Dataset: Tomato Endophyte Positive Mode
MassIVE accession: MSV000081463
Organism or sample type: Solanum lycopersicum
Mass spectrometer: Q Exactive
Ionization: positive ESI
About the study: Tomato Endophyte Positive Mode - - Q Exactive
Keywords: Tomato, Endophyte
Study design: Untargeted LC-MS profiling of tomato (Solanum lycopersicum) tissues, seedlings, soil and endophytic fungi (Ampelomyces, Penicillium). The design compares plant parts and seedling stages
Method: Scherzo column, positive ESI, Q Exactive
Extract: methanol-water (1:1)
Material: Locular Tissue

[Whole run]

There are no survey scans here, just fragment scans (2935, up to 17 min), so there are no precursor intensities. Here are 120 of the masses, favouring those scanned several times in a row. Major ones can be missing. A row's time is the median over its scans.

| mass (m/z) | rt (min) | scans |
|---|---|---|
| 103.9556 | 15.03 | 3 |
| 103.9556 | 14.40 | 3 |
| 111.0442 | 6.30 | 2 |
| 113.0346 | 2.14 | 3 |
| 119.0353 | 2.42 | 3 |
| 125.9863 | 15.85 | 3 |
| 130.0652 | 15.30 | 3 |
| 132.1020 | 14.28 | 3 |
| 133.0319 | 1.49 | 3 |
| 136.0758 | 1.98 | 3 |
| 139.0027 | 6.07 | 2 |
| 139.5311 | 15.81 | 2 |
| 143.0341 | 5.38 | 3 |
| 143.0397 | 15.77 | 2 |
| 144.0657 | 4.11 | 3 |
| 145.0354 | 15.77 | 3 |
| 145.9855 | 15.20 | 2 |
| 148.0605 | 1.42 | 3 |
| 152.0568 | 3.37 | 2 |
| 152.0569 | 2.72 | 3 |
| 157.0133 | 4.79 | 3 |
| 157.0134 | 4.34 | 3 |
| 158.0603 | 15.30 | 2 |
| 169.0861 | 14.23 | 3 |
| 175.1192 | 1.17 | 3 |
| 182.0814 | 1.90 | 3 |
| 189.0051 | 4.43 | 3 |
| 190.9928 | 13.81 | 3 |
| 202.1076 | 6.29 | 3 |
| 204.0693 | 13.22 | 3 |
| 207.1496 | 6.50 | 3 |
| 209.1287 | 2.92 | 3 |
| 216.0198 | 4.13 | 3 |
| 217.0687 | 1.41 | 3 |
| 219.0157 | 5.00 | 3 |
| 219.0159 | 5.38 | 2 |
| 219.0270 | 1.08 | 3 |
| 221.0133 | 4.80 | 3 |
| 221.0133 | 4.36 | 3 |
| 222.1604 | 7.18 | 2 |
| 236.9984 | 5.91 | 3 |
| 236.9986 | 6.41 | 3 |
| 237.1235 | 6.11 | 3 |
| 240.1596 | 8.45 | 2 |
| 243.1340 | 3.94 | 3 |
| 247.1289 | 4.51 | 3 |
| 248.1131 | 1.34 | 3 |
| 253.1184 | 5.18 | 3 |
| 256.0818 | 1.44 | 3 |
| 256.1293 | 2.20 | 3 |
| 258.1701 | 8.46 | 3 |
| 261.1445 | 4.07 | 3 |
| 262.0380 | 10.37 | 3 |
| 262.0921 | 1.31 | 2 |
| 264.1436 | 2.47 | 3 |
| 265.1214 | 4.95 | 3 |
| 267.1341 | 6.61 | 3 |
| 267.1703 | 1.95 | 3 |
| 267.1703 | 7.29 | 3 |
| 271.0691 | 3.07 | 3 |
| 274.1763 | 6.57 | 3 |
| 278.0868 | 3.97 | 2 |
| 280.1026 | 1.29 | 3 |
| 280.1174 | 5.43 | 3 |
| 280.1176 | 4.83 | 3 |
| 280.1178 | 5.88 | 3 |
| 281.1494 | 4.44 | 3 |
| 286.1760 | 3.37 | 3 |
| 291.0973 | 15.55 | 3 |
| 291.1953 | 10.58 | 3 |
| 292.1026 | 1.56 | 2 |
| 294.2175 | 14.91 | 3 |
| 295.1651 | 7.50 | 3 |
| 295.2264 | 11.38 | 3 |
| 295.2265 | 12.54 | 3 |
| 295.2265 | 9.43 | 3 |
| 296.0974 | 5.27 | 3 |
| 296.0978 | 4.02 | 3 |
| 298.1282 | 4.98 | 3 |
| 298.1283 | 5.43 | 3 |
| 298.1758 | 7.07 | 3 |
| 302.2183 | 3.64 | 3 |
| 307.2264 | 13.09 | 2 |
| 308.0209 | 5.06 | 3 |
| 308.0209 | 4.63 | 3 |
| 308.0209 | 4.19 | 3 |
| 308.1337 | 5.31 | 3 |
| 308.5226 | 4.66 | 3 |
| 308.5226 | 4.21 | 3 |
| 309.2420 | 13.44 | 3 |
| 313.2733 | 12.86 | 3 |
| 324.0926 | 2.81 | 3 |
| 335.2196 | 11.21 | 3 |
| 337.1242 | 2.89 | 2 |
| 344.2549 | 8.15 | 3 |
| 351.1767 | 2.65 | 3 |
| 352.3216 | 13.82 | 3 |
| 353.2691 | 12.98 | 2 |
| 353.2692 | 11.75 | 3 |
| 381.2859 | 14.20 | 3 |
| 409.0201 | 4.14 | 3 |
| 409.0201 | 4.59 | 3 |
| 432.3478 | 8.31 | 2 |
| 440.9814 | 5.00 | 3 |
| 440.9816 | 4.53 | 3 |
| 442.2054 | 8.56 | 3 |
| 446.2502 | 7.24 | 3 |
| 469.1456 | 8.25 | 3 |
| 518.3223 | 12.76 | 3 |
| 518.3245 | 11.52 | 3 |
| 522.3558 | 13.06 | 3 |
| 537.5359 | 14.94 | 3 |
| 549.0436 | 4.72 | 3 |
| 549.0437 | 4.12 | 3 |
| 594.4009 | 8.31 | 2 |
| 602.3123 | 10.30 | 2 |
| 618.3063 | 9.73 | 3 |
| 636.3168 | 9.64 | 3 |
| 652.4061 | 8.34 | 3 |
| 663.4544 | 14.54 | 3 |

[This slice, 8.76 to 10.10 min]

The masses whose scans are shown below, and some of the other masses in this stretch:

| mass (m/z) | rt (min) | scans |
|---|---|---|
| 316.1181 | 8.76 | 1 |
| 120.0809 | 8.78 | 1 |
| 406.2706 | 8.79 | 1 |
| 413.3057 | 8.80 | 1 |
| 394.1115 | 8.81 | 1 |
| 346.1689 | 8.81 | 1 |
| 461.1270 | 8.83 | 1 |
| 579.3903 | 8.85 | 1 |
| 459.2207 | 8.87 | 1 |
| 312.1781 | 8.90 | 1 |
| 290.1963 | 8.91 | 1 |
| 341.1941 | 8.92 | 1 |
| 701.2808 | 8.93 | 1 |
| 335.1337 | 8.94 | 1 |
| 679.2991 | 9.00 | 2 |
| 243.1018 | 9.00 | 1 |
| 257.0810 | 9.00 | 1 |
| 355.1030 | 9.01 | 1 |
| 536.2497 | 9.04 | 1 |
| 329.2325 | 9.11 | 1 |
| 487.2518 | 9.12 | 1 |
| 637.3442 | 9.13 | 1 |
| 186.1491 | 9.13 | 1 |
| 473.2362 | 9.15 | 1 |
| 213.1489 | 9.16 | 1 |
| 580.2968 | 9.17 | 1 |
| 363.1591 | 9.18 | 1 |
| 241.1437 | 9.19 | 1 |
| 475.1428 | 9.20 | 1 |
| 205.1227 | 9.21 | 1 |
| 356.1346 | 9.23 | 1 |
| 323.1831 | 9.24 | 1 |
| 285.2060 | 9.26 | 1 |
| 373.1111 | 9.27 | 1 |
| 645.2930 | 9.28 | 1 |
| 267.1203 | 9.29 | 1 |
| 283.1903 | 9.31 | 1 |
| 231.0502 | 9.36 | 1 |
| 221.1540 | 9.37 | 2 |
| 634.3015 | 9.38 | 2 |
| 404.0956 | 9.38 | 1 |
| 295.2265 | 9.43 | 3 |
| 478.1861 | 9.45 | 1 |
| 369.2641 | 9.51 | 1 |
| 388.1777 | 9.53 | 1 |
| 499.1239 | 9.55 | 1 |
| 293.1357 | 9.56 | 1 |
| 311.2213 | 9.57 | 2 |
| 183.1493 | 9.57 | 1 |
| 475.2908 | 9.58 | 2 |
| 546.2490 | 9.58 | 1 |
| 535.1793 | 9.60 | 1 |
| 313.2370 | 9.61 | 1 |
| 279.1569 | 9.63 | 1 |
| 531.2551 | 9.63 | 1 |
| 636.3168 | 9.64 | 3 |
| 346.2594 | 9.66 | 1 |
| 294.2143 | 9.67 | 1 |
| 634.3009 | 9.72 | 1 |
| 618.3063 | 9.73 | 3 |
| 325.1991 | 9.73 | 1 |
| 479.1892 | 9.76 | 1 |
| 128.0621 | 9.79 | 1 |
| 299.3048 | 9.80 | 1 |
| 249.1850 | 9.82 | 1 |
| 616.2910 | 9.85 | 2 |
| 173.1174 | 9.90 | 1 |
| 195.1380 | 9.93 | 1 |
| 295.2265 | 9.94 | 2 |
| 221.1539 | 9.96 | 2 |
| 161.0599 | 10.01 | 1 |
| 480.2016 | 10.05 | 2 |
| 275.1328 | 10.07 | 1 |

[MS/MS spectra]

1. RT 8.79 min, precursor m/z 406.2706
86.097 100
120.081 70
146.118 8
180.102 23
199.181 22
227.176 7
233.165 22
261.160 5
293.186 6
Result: Ion C22H36N3O4+, likely [M+H]+ of C22H35N3O4; structure open. Class: Polypeptides.
Peak assignments:
  86.097 C5H12N+
  120.081 C8H10N+
  146.118 C7H16NO2+
  180.102 C10H14NO2+
  199.181 C11H23N2O+
  227.176 C12H23N2O2+
  233.165 C14H21N2O+
  261.160 C15H21N2O2+
  293.186 C16H25N2O3+
Structure candidates for C22H35N3O4 [M+H]+, most likely first:
  COC(=O)C(Cc1ccccc1)NC(=O)C(CC(C)C)NC(=O)C(N)CC(C)C (in silico): 0.19
  not listed: 0.81

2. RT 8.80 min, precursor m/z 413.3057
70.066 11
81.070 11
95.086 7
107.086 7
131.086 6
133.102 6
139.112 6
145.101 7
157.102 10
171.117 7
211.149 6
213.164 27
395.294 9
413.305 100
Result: Neutral losses: H2O to 395.294. By mass alone: 171.117 C13H15+, 157.102 C12H13+, 145.101 C11H13+, 139.112 C9H15O+, 133.102 C10H13+, 131.086 C10H11+, 107.086 C8H11+, 95.086 C7H11+, 81.070 C6H9+, 70.066 C4H8N+.

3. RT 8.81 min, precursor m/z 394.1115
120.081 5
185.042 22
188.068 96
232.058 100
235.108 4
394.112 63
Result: Ion C16H21NNaO9+, likely [M+Na]+ of C16H21NO9; structure open.
Peak assignments:
  120.081 C8H10N+
  185.042 C6H10NaO5+
  188.068 C9H11NNaO2+
  232.058 C10H11NNaO4+
  394.112 precursor
Structure candidates for C16H21NO9 [M+Na]+, most likely first:
  O=C(NC(Cc1ccccc1)C(=O)O)OC1OC(CO)C(O)C(O)C1O: 0.45
  not listed: 0.55

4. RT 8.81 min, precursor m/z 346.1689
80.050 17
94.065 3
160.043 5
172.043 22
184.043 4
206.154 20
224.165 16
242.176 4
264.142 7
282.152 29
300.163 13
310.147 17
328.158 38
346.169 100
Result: Ion C16H28NO5S+, likely [M+H]+ of C16H27NO5S; structure open.
Peak assignments:
  80.050 C5H6N+
  94.065 C6H8N+
  160.043 C6H10NO2S+
  172.043 C7H10NO2S+
  184.043 C8H10NO2S+
  206.154 C13H20NO+
  224.165 C13H22NO2+
  242.176 C13H24NO3+
  264.142 C15H22NOS+
  282.152 C15H24NO2S+ (CH2O2 + H2O lost)
  300.163 C15H26NO3S+ (CH2O2 lost)
  310.147 C16H24NO3S+ (2 H2O lost)
  328.158 C16H26NO4S+ (H2O lost)
  346.169 precursor

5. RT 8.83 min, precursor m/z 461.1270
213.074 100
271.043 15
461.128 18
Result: Ion C17H26NaO13+, likely [M+Na]+ of C17H26O13; structure open.
Peak assignments:
  213.074 C8H14NaO5+
  271.043 C9H12NaO8+
  461.128 precursor

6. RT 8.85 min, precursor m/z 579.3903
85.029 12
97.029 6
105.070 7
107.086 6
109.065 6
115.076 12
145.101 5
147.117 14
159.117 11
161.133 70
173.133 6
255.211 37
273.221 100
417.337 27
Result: C33H54O8, [M+H]+: Timosaponin a1 or an isomer (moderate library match). CC1C2C(CC3C4CCC5CC(OC6OC(CO)C(O)C(O)C6O)CCC5(C)C4CCC32C)OC12CCC(C)CO2. Class: Steroids and steroid derivatives.
Peak assignments:
  85.029 C4H5O2+
  97.029 C5H5O2+
  105.070 C8H9+
  107.086 C8H11+
  115.076 C6H11O2+
  145.101 C11H13+
  147.117 C11H15+
  159.117 C12H15+
  161.133 C12H17+
  173.133 C13H17+
  255.211 C19H27+
  273.221 C19H29O+

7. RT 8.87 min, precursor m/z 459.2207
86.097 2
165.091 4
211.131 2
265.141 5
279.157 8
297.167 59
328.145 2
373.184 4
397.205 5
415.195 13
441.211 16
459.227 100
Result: Neutral losses: H2O to 441.211, C6H10O5 to 297.167, C6H12O6 to 279.157. By mass alone: 165.091 C10H13O2+.

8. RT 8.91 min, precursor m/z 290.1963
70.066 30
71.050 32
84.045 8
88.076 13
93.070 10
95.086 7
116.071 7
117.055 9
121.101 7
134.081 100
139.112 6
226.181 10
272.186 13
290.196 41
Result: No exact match. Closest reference: 3-hydroxynonanoyl threonine, CCCCCCC(O)CC(=O)NC(C(=O)O)C(C)O ([M+H]+ 276.1805), shifted by +14.0157 (+CH2). Likely C14H27NO5, observed as [M+H]+. The link is tentative.
Peak assignments:
  70.066 C4H8N+
  84.045 C4H6NO+
  88.076 C4H10NO+
  93.070 C7H9+
  95.086 C7H11+
  116.071 C5H10NO2+
  121.101 C9H13+
  134.081 C5H12NO3+
  139.112 C9H15O+
  226.181 C13H24NO2+ (CH2O2 + H2O lost)
  272.186 C14H26NO4+ (H2O lost)
  290.196 precursor

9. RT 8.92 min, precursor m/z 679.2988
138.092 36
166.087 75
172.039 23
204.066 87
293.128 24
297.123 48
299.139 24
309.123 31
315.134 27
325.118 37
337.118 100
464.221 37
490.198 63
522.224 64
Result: Tentatively Hv-NCC-1, COC(=O)C1C(=O)c2c([nH]c(Cc3[nH]c(C=O)c(C)c3CCO)c2C)C1c1[nH]c(CC2NC(=O)C(C(O)CO)=C2C)c(C)c1CCC(=O)O (C35H42N4O10, [M+H]+). Class: Tetrapyrroles and derivatives.
Peak assignments:
  138.092 C8H12NO+
  166.087 C9H12NO2+
  172.039 C10H6NO2+
  204.066 C11H10NO3+
  293.128 C18H17N2O2+
  297.123 C17H17N2O3+
  299.139 C17H19N2O3+
  309.123 C18H17N2O3+
  315.134 C17H19N2O4+
  325.118 C18H17N2O4+
  337.118 C19H17N2O4+
  490.198 C27H28N3O6+
  522.224 C28H32N3O7+
Structure candidates for C35H42N4O10 [M+H]+, most likely first:
  Hv-NCC-1, COC(=O)C1C(=O)c2c([nH]c(Cc3[nH]c(C=O)c(C)c3CCO)c2C)C1c1[nH]c(CC2NC(=O)C(C(O)CO)=C2C)c(C)c1CCC(=O)O: 0.58
  not listed: 0.42

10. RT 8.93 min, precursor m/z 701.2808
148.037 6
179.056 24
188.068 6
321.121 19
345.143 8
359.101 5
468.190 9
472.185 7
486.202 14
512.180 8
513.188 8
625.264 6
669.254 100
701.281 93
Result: Comes out with scan 9, and together they fit one molecule, C35H42N4O10, as [M+H]+ there and [M+Na]+ here. So this ion is probably C35H42N4NaO10+.
Peak assignments:
  148.037 C6H7NNaO2+
  179.056 C6H11O6+
  188.068 C9H11NNaO2+
  321.121 C17H18N2NaO3+
  345.143 C16H22N2NaO5+
  359.101 C19H16N2NaO4+
  468.190 C26H27N3NaO4+
  472.185 C25H27N3NaO5+
  512.180 C27H27N3NaO6+
  625.264 C33H38N4NaO7+ (C2H4O3 lost)
  669.254 C34H38N4NaO9+ (CH4O lost)
  701.281 precursor
Structure candidates for C35H42N4O10 [M+Na]+, most likely first:
  Hv-NCC-1, COC(=O)C1C(=O)c2c([nH]c(Cc3[nH]c(C=O)c(C)c3CCO)c2C)C1c1[nH]c(CC2NC(=O)C(C(O)CO)=C2C)c(C)c1CCC(=O)O: 0.40
  not listed: 0.60

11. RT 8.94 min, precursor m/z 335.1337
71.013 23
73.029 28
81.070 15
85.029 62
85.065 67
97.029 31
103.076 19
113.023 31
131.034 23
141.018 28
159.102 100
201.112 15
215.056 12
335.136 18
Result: The ion is C14H23O9+.
Peak assignments:
  71.013 C3H3O2+
  73.029 C3H5O2+
  81.070 C6H9+
  85.029 C4H5O2+
  85.065 C5H9O+
  97.029 C5H5O2+
  103.076 C5H11O2+
  113.023 C5H5O3+
  131.034 C5H7O4+
  141.018 C6H5O4+
  159.102 C8H15O3+
  201.112 C10H17O4+
  215.056 C9H11O6+
  335.136 precursor

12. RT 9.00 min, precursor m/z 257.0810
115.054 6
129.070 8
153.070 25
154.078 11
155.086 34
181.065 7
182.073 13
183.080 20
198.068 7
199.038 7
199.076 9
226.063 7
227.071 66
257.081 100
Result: The ion is C15H13O4+.
Peak assignments:
  115.054 C9H7+
  129.070 C10H9+
  153.070 C12H9+
  154.078 C12H10+•
  155.086 C12H11+
  181.065 C13H9O+ (C2H4O3 lost)
  182.073 C13H10O+•
  183.080 C13H11O+ (C2H2O3 lost)
  199.076 C13H11O2+ (C2H2O2 lost)
  226.063 C14H10O3+•
  227.071 C14H11O3+ (CH2O lost)
  257.081 precursor

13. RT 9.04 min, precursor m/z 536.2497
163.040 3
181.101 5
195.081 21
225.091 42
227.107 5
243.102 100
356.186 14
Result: Ion C27H38NO10+, likely [M+H]+ of C27H37NO10; structure open.
Peak assignments:
  181.101 C14H13+
  195.081 C14H11O+
  225.091 C15H13O2+
  227.107 C15H15O2+
  243.102 C15H15O3+
  356.186 C21H26NO4+

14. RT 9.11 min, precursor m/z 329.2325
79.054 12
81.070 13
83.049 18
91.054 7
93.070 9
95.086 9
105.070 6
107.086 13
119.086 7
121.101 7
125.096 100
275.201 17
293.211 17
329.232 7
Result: The ion is C18H33O5+.
Peak assignments:
  79.054 C6H7+
  81.070 C6H9+
  83.049 C5H7O+
  91.054 C7H7+
  93.070 C7H9+
  95.086 C7H11+
  105.070 C8H9+
  107.086 C8H11+
  119.086 C9H11+
  121.101 C9H13+
  125.096 C8H13O+
  275.201 C18H27O2+ (3 H2O lost)
  293.211 C18H29O3+ (2 H2O lost)
  329.232 precursor

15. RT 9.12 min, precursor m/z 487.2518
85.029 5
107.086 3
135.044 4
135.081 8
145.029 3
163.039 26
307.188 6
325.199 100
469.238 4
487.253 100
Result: Ion C22H40NaO10+, likely [M+Na]+ of C22H40O10; structure open.
Peak assignments:
  85.029 C4H5O2+
  135.081 C9H11O+
  163.039 C9H7O3+
  307.188 C16H28NaO4+
  325.199 C16H30NaO5+
  487.253 precursor

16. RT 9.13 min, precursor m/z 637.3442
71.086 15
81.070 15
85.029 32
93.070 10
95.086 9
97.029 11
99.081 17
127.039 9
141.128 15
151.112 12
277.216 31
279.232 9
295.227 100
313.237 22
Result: The ion is C30H53O14+.
Peak assignments:
  71.086 C5H11+
  81.070 C6H9+
  85.029 C4H5O2+
  93.070 C7H9+
  95.086 C7H11+
  97.029 C5H5O2+
  99.081 C6H11O+
  127.039 C6H7O3+
  141.128 C9H17O+
  151.112 C10H15O+
  277.216 C18H29O2+
  279.232 C18H31O2+
  295.227 C18H31O3+
  313.237 C18H33O4+

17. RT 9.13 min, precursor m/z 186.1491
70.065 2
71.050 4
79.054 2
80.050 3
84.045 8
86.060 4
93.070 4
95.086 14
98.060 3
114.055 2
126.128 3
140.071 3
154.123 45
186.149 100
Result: The ion is C10H20NO2+.
Peak assignments:
  70.065 C4H8N+
  71.050 C4H7O+
  79.054 C6H7+
  80.050 C5H6N+
  84.045 C4H6NO+
  86.060 C4H8NO+
  93.070 C7H9+
  95.086 C7H11+ (C3H9NO2 lost)
  98.060 C5H8NO+ (C5H12O lost)
  114.055 C5H8NO2+ (C5H12 lost)
  126.128 C8H16N+ (C2H4O2 lost)
  154.123 C9H16NO+ (CH4O lost)
  186.149 precursor

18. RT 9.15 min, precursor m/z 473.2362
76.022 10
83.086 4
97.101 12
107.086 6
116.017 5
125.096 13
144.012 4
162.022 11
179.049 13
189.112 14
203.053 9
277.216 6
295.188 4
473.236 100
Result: By mass alone: 125.096 C8H13O+, 107.086 C8H11+, 97.101 C7H13+, 83.086 C6H11+.

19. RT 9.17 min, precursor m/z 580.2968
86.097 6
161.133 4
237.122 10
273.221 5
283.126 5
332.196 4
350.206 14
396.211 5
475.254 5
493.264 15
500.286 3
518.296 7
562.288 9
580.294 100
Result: Ion C25H43N5NaO9+, likely [M+Na]+ of C25H43N5O9; structure open. Class: Polypeptides.
Peak assignments:
  86.097 C5H12N+
  161.133 C12H17+
  237.122 C10H18N2NaO3+
  273.221 C19H29O+
  283.126 C11H20N2NaO5+
  350.206 C16H29N3NaO4+
  493.264 C22H38N4NaO7+ (C3H5NO2 lost)
  518.296 C24H41N5NaO6+ (CH2O3 lost)
  580.294 precursor

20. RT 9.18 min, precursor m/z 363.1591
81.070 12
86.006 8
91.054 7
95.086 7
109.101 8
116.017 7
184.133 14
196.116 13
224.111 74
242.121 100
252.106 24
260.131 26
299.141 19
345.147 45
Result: Ion C15H27N2O6S+, likely [M+H]+ of C15H26N2O6S; structure open. Class: Carboxylic acids and derivatives.
Peak assignments:
  81.070 C6H9+
  86.006 C3H4NS+
  91.054 C7H7+
  95.086 C7H11+
  109.101 C8H13+
  116.017 C4H6NOS+
  184.133 C10H18NO2+
  196.116 C11H18NS+
  224.111 C12H18NOS+
  242.121 C12H20NO2S+
  252.106 C13H18NO2S+
  260.131 C12H22NO3S+
  345.147 C15H25N2O5S+ (H2O lost)
Structure candidates for C15H26N2O6S [M+H]+, most likely first:
  O=C(O)CCCCCCCC(O)C1NC(C(=O)NCC(=O)O)CS1 (in silico): 0.15
  not listed: 0.85

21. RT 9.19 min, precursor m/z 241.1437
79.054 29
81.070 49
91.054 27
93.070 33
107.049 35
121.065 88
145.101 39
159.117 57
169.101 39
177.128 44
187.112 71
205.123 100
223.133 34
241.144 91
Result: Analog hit: Isolactarorufin | CC1(C)CC2C(C1)C(C)(O)C13CC1(COC3=O)C2O | [M+H]+ | delta -26.0157 | -C2H2. Ion C13H21O4+, neutral C13H20O4. The link is tentative.
Peak assignments:
  79.054 C6H7+
  81.070 C6H9+
  91.054 C7H7+
  93.070 C7H9+
  107.049 C7H7O+
  121.065 C8H9O+
  145.101 C11H13+
  159.117 C12H15+
  169.101 C13H13+
  177.128 C12H17O+ (CH2O2 + H2O lost)
  187.112 C13H15O+ (3 H2O lost)
  205.123 C13H17O2+ (2 H2O lost)
  223.133 C13H19O3+ (H2O lost)
  241.144 precursor

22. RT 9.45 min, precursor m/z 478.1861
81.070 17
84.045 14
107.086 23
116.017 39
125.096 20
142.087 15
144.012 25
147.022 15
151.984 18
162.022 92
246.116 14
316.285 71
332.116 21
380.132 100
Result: Ion C19H32N3O9S+, likely [M+H]+ of C19H31N3O9S; structure open. Class: Carboxylic acids and derivatives.
Peak assignments:
  81.070 C6H9+
  84.045 C4H6NO+
  107.086 C8H11+
  116.017 C4H6NOS+
  125.096 C8H13O+
  142.087 C7H12NO2+
  144.012 C5H6NO2S+
  151.984 C2H2NO7+
  162.022 C5H8NO3S+
  246.116 C11H20NO3S+
  332.116 C14H22NO6S+
Structure candidates for C19H31N3O9S [M+H]+, most likely first:
  NC(CCC(=O)NC(CSC1CC(=O)OC1CCCCCO)C(=O)NCC(=O)O)C(=O)O (in silico): 0.12
  not listed: 0.88

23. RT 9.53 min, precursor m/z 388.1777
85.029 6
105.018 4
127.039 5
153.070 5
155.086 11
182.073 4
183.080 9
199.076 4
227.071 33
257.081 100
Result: Ion C21H26NO6+, likely [M+NH4]+ of C21H22O6; structure open.
Peak assignments:
  85.029 C4H5O2+
  105.018 C3H5O4+
  127.039 C6H7O3+
  153.070 C12H9+
  155.086 C12H11+
  183.080 C13H11O+
  227.071 C14H11O3+
  257.081 C15H13O4+

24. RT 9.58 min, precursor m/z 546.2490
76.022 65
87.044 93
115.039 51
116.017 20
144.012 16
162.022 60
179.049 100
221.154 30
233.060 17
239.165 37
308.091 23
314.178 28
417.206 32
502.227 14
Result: Ion formula probably C24H40N3O9S+. Class: Carboxylic acids and derivatives.
Peak assignments:
  76.022 C2H6NS+
  87.044 C4H7O2+
  115.039 C5H7O3+
  116.017 C4H6NOS+
  144.012 C5H6NO2S+
  162.022 C5H8NO3S+
  221.154 C14H21O2+
  239.165 C14H23O3+
  308.091 C10H18N3O6S+
  314.178 C16H28NO3S+
  417.206 C19H33N2O6S+

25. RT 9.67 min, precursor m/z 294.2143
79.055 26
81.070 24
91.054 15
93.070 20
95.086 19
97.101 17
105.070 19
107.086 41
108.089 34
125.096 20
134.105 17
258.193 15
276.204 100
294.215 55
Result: The ion is C18H29O3+. What was isolated is the M+1 isotope of that ion.

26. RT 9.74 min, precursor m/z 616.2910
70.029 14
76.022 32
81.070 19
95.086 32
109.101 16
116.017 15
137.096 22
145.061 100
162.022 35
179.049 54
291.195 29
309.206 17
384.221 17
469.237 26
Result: Ion formula probably C28H46N3O10S+. A better scan would help confirm this.
Peak assignments:
  70.029 C3H4NO+
  76.022 C2H6NS+
  81.070 C6H9+
  95.086 C7H11+
  109.101 C8H13+
  116.017 C4H6NOS+
  137.096 C9H13O+
  145.061 C5H9N2O3+
  162.022 C5H8NO3S+
  291.195 C18H27O3+
  309.206 C18H29O4+
  384.221 C20H34NO4S+
  469.237 C23H37N2O6S+

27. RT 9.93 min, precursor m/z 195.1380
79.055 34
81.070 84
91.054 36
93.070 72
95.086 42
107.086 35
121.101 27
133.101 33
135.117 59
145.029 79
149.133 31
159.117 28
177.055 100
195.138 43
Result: The ion is C12H19O2+.
Peak assignments:
  79.055 C6H7+
  81.070 C6H9+
  91.054 C7H7+
  93.070 C7H9+
  95.086 C7H11+
  107.086 C8H11+ (C4H8O2 lost)
  121.101 C9H13+ (C3H6O2 lost)
  133.101 C10H13+ (C2H6O2 lost)
  135.117 C10H15+ (C2H4O2 lost)
  149.133 C11H17+ (CH2O2 lost)
  159.117 C12H15+ (2 H2O lost)
  195.138 precursor

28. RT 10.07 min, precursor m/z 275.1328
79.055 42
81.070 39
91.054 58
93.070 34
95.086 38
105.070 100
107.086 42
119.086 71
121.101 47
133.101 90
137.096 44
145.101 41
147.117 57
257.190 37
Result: By mass alone: 147.117 C11H15+, 145.101 C11H13+, 137.096 C9H13O+, 133.101 C10H13+, 121.101 C9H13+, 119.086 C9H11+, 107.086 C8H11+, 105.070 C8H9+, 95.086 C7H11+, 93.070 C7H9+, 91.054 C7H7+, 81.070 C6H9+, 79.055 C6H7+. Formula candidates: C14H19N4S+ 0.24.

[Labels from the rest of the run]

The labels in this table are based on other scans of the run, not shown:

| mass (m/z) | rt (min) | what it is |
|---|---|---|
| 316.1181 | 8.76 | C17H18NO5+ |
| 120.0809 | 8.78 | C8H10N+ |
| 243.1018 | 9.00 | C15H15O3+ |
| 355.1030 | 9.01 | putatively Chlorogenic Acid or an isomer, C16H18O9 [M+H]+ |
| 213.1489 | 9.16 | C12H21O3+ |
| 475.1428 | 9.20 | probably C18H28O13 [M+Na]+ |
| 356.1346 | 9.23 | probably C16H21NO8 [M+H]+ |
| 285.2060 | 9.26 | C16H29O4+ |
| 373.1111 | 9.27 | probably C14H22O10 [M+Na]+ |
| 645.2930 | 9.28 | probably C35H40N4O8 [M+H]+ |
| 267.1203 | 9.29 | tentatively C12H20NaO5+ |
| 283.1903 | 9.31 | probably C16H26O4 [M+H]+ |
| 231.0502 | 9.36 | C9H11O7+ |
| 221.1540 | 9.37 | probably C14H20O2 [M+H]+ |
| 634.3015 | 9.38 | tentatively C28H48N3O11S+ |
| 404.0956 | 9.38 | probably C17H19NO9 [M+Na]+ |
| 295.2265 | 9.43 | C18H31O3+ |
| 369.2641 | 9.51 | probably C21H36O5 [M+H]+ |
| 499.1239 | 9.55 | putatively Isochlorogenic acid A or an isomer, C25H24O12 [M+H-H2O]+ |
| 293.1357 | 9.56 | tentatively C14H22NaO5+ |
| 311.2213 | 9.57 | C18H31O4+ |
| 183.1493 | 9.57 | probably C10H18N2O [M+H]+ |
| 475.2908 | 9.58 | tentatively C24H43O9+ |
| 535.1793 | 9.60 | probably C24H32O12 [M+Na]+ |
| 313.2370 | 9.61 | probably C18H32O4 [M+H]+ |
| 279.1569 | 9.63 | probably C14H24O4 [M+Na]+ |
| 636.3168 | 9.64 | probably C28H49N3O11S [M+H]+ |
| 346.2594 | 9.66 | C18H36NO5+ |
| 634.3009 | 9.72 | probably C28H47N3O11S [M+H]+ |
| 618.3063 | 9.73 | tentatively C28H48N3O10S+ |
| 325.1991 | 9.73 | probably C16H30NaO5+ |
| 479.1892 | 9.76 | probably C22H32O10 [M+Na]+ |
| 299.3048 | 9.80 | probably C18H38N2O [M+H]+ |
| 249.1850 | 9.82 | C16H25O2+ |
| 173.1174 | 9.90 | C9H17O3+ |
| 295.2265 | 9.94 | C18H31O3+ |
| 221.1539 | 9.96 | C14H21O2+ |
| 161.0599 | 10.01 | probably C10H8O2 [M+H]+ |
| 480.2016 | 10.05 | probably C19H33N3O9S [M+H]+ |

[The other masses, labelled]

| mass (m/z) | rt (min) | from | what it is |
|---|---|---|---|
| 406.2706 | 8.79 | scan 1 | probably C22H35N3O4 [M+H]+ |
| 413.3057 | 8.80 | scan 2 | unassigned |
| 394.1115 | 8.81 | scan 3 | probably C16H21NO9 [M+Na]+ |
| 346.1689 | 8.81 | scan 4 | probably C16H27NO5S [M+H]+ |
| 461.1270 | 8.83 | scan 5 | probably C17H26O13 [M+Na]+ |
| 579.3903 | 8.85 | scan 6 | tentatively Timosaponin a1 or an isomer, C33H54O8 [M+H]+ |
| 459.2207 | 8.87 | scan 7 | unassigned |
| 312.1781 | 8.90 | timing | probably [M+Na]+ of the molecule that gives 290.1963 (C14H27NO5) |
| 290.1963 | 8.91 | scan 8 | probably C14H27NO5 [M+H]+ |
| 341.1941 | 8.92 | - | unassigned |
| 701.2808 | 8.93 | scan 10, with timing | probably [M+Na]+ of the molecule that gives 679.2991 (tentatively Hv-NCC-1) |
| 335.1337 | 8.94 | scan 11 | C14H23O9+ |
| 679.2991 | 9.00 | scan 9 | tentatively Hv-NCC-1, C35H42N4O10 [M+H]+ |
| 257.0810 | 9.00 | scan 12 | C15H13O4+ |
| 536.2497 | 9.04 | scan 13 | probably C27H37NO10 [M+H]+ |
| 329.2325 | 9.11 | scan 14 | C18H33O5+ |
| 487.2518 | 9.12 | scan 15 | probably C22H40O10 [M+Na]+ |
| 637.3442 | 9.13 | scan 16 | C30H53O14+ |
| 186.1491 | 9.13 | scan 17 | C10H20NO2+ |
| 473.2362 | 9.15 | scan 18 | unassigned |
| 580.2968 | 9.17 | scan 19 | probably C25H43N5O9 [M+Na]+ |
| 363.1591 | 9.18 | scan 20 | probably C15H26N2O6S [M+H]+ |
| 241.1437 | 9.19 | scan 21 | probably C13H20O4 [M+H]+ |
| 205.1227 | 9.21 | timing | probably [M+H-2H2O]+ of the molecule that gives 241.1437 (C13H20O4) |
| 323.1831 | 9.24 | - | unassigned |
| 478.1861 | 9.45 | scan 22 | probably C19H31N3O9S [M+H]+ |
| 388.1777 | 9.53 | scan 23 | probably C21H22O6 [M+NH4]+ |
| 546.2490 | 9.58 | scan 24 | tentatively C24H40N3O9S+ |
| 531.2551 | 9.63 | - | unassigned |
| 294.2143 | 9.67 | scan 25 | perhaps an isotope peak of C18H29O3+ |
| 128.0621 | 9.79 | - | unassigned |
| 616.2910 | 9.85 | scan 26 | tentatively C28H46N3O10S+ |
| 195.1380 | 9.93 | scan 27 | C12H19O2+ |
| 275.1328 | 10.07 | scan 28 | unassigned |

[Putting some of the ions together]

- At 8.91 min, 2 masses probably come from one molecule, C14H27NO5: 290.1963 [M+H]+ and 312.1781 [M+Na]+.
- At 9.00 min, 2 masses probably come from one molecule, tentatively Hv-NCC-1 (C35H42N4O10): 679.2991 [M+H]+ and 701.2808 [M+Na]+.
- At 9.19 min, 2 masses probably come from one molecule, C13H20O4: 241.1437 [M+H]+ and 205.1227 [M+H-2H2O]+.